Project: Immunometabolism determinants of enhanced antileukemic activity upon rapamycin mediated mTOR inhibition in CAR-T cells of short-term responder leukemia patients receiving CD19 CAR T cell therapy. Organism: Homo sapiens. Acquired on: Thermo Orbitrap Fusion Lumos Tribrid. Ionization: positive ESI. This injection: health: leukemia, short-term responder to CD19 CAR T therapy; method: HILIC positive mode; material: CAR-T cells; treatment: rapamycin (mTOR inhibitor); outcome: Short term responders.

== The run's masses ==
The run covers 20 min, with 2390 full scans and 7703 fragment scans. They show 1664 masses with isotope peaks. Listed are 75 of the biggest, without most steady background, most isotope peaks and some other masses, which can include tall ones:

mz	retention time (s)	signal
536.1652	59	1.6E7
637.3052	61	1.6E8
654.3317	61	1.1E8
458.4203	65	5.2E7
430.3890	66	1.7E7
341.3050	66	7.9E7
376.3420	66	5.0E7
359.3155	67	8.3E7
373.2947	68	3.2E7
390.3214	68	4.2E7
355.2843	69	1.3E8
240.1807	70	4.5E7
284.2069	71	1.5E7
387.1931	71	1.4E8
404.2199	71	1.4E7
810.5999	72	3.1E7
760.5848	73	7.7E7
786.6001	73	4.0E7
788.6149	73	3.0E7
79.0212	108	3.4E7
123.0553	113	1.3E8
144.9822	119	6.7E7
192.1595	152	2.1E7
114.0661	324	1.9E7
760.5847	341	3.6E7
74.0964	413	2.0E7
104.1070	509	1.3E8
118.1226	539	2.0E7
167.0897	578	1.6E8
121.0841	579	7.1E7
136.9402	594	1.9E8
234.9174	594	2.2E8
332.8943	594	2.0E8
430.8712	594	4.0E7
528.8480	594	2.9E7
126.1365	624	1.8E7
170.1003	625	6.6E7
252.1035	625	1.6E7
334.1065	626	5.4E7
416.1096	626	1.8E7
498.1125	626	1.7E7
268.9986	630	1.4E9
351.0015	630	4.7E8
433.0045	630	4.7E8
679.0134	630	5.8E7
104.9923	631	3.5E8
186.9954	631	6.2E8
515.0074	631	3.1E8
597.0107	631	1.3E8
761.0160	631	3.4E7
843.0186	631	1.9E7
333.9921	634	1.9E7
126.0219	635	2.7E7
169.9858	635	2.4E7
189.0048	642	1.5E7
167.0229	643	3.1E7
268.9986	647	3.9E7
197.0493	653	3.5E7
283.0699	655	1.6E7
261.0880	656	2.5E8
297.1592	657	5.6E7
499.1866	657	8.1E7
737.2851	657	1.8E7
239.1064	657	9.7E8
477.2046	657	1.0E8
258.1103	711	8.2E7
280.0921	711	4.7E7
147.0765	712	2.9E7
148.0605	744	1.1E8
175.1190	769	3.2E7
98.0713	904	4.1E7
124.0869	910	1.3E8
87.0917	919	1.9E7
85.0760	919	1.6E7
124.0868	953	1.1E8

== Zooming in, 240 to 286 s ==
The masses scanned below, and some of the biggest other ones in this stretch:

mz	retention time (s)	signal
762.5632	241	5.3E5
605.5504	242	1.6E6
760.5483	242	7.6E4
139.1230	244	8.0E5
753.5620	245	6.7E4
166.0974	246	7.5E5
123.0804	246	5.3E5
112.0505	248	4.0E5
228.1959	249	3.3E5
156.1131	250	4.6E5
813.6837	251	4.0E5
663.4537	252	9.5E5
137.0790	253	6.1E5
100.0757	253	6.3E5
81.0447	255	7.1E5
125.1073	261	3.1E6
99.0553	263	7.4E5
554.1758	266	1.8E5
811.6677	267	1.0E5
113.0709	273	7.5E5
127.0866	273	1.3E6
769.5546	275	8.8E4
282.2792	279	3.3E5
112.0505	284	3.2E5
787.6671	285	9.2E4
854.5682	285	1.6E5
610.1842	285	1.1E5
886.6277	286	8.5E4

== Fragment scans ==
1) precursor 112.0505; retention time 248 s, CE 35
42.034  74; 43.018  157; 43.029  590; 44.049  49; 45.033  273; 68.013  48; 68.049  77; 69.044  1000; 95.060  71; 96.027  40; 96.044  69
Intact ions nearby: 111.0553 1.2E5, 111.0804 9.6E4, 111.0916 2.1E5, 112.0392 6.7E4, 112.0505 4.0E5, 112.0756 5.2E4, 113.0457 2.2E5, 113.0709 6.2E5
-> C4H6N3O+; most likely C4H5N3O as [M+H]+. No structure assigned. Confidence 0.94.
Assigned peaks: 69.044 = C3H5N2+ (HNCO lost); 68.013 = C3H2NO+ (CH4N2 lost); 45.033 = C2H5O+ (C2HN3 lost); 44.049 = C2H6N+ (C2N2O lost); 43.018 = C2H3O+ (C2H3N3 lost); 42.034 = C2H4N+ (C2H2N2O lost)

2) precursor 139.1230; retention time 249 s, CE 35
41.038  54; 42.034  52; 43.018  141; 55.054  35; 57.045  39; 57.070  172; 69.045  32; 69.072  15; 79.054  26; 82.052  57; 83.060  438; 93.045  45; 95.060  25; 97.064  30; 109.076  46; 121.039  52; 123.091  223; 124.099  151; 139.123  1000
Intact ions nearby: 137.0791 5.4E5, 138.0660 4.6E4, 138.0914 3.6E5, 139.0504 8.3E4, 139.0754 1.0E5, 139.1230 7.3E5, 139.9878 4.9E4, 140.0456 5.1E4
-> Composition C8H15N2+; not identified further. Confidence 0.99.
Assigned peaks: 139.123 = C8H15N2+ (precursor); 123.091 = C7H11N2+ (CH4 lost); 109.076 = C6H9N2+ (C2H6 lost); 95.060 = C5H7N2+ (C3H8 lost); 83.060 = C4H7N2+ (C4H8 lost); 79.054 = C6H7+ (C2H8N2 lost); 69.045 = C3H5N2+ (C5H10 lost); 57.070 = C4H9+ (C4H6N2 lost); 57.045 = C2H5N2+ (C6H10 lost); 55.054 = C4H7+ (C4H8N2 lost); 42.034 = C2H4N+ (C6H11N lost); 41.038 = C3H5+ (C5H10N2 lost)
Ranked candidates: 5-tert-butyl-2-methyl-1H-imidazole, Cc1ncc(C(C)(C)C)[nH]1 as [M+H]+: 0.05; C4mim, CCCCn1cc[n+](C)c1 as [M]+: 0.04; 2-tert-butyl-1,4-dihydropyrazine, CC(C)(C)C1=CNC=CN1 as [M+H]+: 0.03; something else: 0.88

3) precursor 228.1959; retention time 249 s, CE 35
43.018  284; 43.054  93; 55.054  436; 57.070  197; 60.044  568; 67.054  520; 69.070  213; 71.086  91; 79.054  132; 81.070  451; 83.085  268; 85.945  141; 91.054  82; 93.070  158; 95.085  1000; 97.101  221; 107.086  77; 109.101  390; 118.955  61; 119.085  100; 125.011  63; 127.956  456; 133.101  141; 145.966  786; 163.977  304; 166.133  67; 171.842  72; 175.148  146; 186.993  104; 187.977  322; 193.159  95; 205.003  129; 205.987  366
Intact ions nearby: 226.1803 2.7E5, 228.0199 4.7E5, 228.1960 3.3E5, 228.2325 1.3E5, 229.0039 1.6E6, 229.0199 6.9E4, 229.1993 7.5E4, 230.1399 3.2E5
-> Composition C13H26NO2+; not identified further. Confidence 0.93.
Assigned peaks: 193.159 = C13H21O+ (H2O + NH3 lost); 175.148 = C13H19+ (2 H2O + NH3 lost); 133.101 = C10H13+; 119.085 = C9H11+; 109.101 = C8H13+; 107.086 = C8H11+; 97.101 = C7H13+; 95.085 = C7H11+; 93.070 = C7H9+; 91.054 = C7H7+; 83.085 = C6H11+; 81.070 = C6H9+; 79.054 = C6H7+; 71.086 = C5H11+; 69.070 = C5H9+; 67.054 = C5H7+; 60.044 = C2H6NO+; 57.070 = C4H9+; 55.054 = C4H7+; 43.054 = C3H7+; 43.018 = C2H3O+

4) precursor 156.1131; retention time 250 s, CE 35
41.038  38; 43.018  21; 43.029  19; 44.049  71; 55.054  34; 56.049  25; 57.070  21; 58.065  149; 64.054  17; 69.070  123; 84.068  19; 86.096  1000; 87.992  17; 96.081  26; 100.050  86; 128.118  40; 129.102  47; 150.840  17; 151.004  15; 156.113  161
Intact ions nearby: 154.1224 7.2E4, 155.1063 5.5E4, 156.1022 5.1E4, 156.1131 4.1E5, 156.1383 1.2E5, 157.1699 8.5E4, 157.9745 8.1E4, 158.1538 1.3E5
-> C7H14N3O+; most likely C7H13N3O as [M+H]+. No structure assigned. Confidence 0.98.
Assigned peaks: 156.113 = C7H14N3O+ (precursor); 129.102 = C6H13N2O+ (HCN lost); 100.050 = C3H6N3O+ (C4H8 lost); 86.096 = C5H12N+ (C2H2N2O lost); 69.070 = C5H9+ (C2H5N3O lost); 58.065 = C3H8N+ (C4H6N2O lost); 44.049 = C2H6N+

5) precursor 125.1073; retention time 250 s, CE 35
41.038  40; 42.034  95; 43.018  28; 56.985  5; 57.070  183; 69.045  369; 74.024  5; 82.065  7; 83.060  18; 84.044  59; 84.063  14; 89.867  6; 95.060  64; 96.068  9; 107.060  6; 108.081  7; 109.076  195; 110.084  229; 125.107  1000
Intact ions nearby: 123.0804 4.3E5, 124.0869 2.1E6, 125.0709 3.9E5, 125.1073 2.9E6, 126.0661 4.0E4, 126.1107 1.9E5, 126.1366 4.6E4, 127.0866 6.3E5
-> Composition C7H13N2+; not identified further. Confidence 1.00. Likely class: Azoles.
Assigned peaks: 125.107 = C7H13N2+ (precursor); 109.076 = C6H9N2+ (CH4 lost); 95.060 = C5H7N2+ (C2H6 lost); 83.060 = C4H7N2+ (C3H6 lost); 69.045 = C3H5N2+ (C4H8 lost); 57.070 = C4H9+ (C3H4N2 lost); 42.034 = C2H4N+ (C5H9N lost); 41.038 = C3H5+ (C4H8N2 lost)

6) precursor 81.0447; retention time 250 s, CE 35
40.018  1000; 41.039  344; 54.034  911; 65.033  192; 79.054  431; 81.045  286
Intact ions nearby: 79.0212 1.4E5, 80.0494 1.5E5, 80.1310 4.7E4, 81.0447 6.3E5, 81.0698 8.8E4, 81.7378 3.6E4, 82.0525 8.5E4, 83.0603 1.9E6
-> Composition C4H5N2+; not identified further. Confidence 1.00.
Assigned peaks: 81.045 = C4H5N2+ (precursor); 54.034 = C3H4N+ (HCN lost); 41.039 = C3H5+ (CN2 lost); 40.018 = C2H2N+ (C2H3N lost)

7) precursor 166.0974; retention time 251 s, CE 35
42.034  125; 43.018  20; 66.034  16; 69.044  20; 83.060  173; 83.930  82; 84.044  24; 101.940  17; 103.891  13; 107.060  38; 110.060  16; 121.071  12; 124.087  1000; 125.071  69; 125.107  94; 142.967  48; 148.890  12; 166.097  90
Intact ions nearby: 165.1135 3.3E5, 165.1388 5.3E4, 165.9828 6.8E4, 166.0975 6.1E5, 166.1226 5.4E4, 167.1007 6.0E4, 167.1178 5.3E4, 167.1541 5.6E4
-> C8H12N3O+; most likely C8H11N3O as [M+H]+. No structure assigned. Confidence 0.99. Likely class: Organonitrogen compounds.
Assigned peaks: 166.097 = C8H12N3O+ (precursor); 125.071 = C6H9N2O+ (C2H3N lost); 124.087 = C6H10N3+ (C2H2O lost); 83.060 = C4H7N2+ (C4H5NO lost); 42.034 = C2H4N+

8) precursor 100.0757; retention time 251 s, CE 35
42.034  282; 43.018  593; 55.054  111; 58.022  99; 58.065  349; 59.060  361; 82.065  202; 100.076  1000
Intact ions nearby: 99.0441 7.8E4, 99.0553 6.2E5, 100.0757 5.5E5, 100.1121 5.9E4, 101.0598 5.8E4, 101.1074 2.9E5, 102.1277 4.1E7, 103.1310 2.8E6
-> C5H10NO+; most likely C5H9NO as [M+H]+. No structure assigned. Confidence 0.94. Likely class: Organooxygen compounds.
Assigned peaks: 100.076 = C5H10NO+ (precursor); 82.065 = C5H8N+ (H2O lost); 58.065 = C3H8N+ (C2H2O lost); 55.054 = C4H7+ (CH3NO lost); 43.018 = C2H3O+ (C3H7N lost); 42.034 = C2H4N+ (C3H6O lost)
Ranked candidates for C5H9NO [M+H]+: 4-methyliminobutan-2-one, CN=CCC(C)=O: 0.11; 4-iminopentan-2-one, CC(=N)CC(C)=O: 0.11; something else: 0.78

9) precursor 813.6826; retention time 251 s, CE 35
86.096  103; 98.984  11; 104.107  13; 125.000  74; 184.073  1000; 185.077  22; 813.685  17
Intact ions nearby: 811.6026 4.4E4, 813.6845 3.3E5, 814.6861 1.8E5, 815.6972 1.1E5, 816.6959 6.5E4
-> Fragments are those of a sphingomyelin. Mass fits SM 42:2;O2, C47H93N2O6P, as [M+H]+.
Assigned peaks: 813.685 = C47H94N2O6P+ (precursor); 184.073 = C5H15NO4P+; 125.000 = C2H6O4P+; 86.096 = C5H12N+

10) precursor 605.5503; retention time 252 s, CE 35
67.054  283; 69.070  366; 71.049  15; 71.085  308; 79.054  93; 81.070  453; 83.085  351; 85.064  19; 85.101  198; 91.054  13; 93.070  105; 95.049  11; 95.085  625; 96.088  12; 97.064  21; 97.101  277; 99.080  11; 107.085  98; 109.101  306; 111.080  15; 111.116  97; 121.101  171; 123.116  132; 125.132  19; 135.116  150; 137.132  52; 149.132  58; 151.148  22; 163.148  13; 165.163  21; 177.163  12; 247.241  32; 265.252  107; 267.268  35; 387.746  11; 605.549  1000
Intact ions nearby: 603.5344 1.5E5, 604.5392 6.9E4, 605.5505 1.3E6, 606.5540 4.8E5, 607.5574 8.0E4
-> Composition C39H73O4+; not identified further. Confidence 1.00. Likely class: Glycerolipids.
Assigned peaks: 605.549 = C39H73O4+ (precursor); 267.268 = C18H35O+; 265.252 = C18H33O+; 247.241 = C18H31+; 149.132 = C11H17+; 137.132 = C10H17+; 135.116 = C10H15+; 123.116 = C9H15+; 121.101 = C9H13+; 111.116 = C8H15+; 109.101 = C8H13+; 107.085 = C8H11+; 97.101 = C7H13+; 95.085 = C7H11+; 93.070 = C7H9+; 85.101 = C6H13+; 83.085 = C6H11+; 81.070 = C6H9+; 79.054 = C6H7+; 71.085 = C5H11+; 69.070 = C5H9+; 67.054 = C5H7+

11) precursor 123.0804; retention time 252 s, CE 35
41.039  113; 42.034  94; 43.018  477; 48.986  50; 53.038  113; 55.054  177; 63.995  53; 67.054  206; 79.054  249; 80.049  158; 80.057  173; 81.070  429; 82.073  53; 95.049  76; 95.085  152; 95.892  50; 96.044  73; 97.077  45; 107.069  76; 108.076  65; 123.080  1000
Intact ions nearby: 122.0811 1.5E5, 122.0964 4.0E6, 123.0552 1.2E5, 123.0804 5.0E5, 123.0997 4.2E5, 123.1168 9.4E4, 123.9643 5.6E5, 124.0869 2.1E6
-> Composition C8H11O+; not identified further. Confidence 1.00.
Assigned peaks: 123.080 = C8H11O+ (precursor); 95.085 = C7H11+ (CO lost); 95.049 = C6H7O+ (C2H4 lost); 81.070 = C6H9+ (C2H2O lost); 79.054 = C6H7+ (C2H4O lost); 67.054 = C5H7+ (C3H4O lost); 55.054 = C4H7+ (C4H4O lost); 53.038 = C4H5+ (C4H6O lost); 43.018 = C2H3O+ (C6H8 lost); 41.039 = C3H5+ (C5H6O lost)

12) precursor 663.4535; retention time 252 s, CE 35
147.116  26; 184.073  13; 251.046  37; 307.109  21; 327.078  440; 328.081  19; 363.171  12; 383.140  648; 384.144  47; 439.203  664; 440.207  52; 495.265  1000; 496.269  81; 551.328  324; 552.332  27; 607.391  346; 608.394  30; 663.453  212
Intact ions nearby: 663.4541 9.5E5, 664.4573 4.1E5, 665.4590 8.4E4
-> Neutral formula C42H63O4P ([M+H]+); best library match Tris(2,4-di-tert-butylphenyl)phosphate, SMILES c1cc(C(C)(C)C)cc(C(C)(C)C)c1OP(=O)(Oc1ccc(C(C)(C)C)cc1C(C)(C)C)Oc1ccc(C(C)(C)C)cc1C(C)(C)C. Compound class: Organic acids and derivatives / Organic phosphoric acids and derivatives.
Assigned peaks: 663.453 = C42H64O4P+ (precursor); 607.391 = C38H56O4P+ (C4H8 lost); 551.328 = C34H48O4P+; 495.265 = C30H40O4P+; 439.203 = C26H32O4P+; 383.140 = C22H24O4P+; 327.078 = C18H16O4P+

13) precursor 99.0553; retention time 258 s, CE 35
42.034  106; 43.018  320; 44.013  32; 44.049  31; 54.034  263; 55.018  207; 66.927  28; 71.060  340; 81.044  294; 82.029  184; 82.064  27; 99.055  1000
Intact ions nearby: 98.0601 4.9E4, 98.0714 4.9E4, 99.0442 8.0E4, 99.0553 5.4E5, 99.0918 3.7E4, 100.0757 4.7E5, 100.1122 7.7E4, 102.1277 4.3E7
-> C4H7N2O+; most likely C4H6N2O as [M+H]+. No structure assigned. Confidence 0.92.
Assigned peaks: 99.055 = C4H7N2O+ (precursor); 82.029 = C4H4NO+ (NH3 lost); 81.044 = C4H5N2+ (H2O lost); 71.060 = C3H7N2+ (CO lost); 55.018 = C3H3O+ (CH4N2 lost); 54.034 = C3H4N+ (CH3NO lost); 44.049 = C2H6N+ (C2HNO lost); 44.013 = CH2NO+ (C3H5N lost); 43.018 = C2H3O+ (C2H4N2 lost); 42.034 = C2H4N+ (C2H3NO lost)
Ranked candidates for C4H6N2O [M+H]+: 4-amino-1H-pyrrol-3-ol, Nc1c[nH]cc1O: 0.13; NC1=NCCC1=O (in silico): 0.12; 5-amino-3,4-dihydropyrrol-2-one, NC1=NC(=O)CC1: 0.04; 5-amino-2,4-dihydropyrrol-3-one, NC1=NCC(=O)C1: 0.04; something else: 0.67

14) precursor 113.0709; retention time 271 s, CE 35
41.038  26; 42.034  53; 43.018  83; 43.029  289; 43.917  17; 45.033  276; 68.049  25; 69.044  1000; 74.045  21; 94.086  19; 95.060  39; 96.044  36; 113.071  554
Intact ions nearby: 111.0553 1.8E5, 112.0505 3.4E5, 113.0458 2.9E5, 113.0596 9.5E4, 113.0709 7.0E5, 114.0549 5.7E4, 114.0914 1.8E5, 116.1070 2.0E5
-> C5H9N2O+; most likely C5H8N2O as [M+H]+. No structure assigned. Confidence 0.94.
Assigned peaks: 113.071 = C5H9N2O+ (precursor); 69.044 = C3H5N2+ (C2H4O lost); 45.033 = C2H5O+ (C3H4N2 lost); 43.018 = C2H3O+ (C3H6N2 lost); 42.034 = C2H4N+ (C3H5NO lost)
Ranked candidates for C5H8N2O [M+H]+: OCCn1ccnc1: 0.36; 2-pyrazol-1-ylethanol, OCCn1cccn1: 0.22; N#CC=CNCCO (in silico): 0.03; something else: 0.39

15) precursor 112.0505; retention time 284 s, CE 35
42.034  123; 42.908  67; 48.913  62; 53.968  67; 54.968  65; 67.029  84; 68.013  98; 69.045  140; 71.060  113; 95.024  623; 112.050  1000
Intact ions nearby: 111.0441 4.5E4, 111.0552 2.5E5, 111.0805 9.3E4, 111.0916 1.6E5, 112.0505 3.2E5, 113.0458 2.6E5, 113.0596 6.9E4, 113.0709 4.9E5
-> C4H6N3O+; most likely C4H5N3O as [M+H]+. No structure assigned. Confidence 0.99.
Assigned peaks: 112.050 = C4H6N3O+ (precursor); 95.024 = C4H3N2O+ (NH3 lost); 69.045 = C3H5N2+ (HNCO lost); 68.013 = C3H2NO+ (CH4N2 lost); 67.029 = C3H3N2+ (CH3NO lost); 42.034 = C2H4N+ (C2H2N2O lost)
Ranked candidates for C4H5N3O [M+H]+: Cytosine, N=c1ccnc(O)[nH]1: 0.30; Imexon, NC1=NC(=O)N2CC12: 0.04; something else: 0.66

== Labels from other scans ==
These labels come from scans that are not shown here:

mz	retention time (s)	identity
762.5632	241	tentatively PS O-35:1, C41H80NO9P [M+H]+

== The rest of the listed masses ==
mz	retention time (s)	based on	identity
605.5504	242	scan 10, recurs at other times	C39H73O4+ (perhaps background, or a peak's tail)
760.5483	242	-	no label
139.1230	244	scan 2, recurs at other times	C8H15N2+ (perhaps background, or a peak's tail)
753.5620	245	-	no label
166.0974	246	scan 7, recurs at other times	probably C8H11N3O [M+H]+ (perhaps background, or a peak's tail)
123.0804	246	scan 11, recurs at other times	C8H11O+ (perhaps background, or a peak's tail)
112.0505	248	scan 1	probably C4H5N3O [M+H]+
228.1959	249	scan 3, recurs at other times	C13H26NO2+ (perhaps background, or a peak's tail)
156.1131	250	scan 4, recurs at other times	probably C7H13N3O [M+H]+ (perhaps background, or a peak's tail)
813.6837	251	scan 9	SM 42:2;O2, C47H93N2O6P [M+H]+
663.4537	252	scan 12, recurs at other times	putatively Tris(2,4-di-tert-butylphenyl)phosphate, C42H63O4P [M+H]+, usually a lab contaminant (perhaps background, or a peak's tail)
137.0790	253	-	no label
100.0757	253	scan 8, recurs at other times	probably C5H9NO [M+H]+ (perhaps background, or a peak's tail)
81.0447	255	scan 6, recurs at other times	C4H5N2+ (perhaps background, or a peak's tail)
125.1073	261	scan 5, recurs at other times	C7H13N2+ (perhaps background, or a peak's tail)
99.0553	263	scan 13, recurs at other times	probably C4H6N2O [M+H]+ (perhaps background, or a peak's tail)
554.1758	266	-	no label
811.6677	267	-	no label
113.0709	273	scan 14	probably C5H8N2O [M+H]+
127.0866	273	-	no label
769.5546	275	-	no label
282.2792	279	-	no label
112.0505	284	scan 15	probably C4H5N3O [M+H]+
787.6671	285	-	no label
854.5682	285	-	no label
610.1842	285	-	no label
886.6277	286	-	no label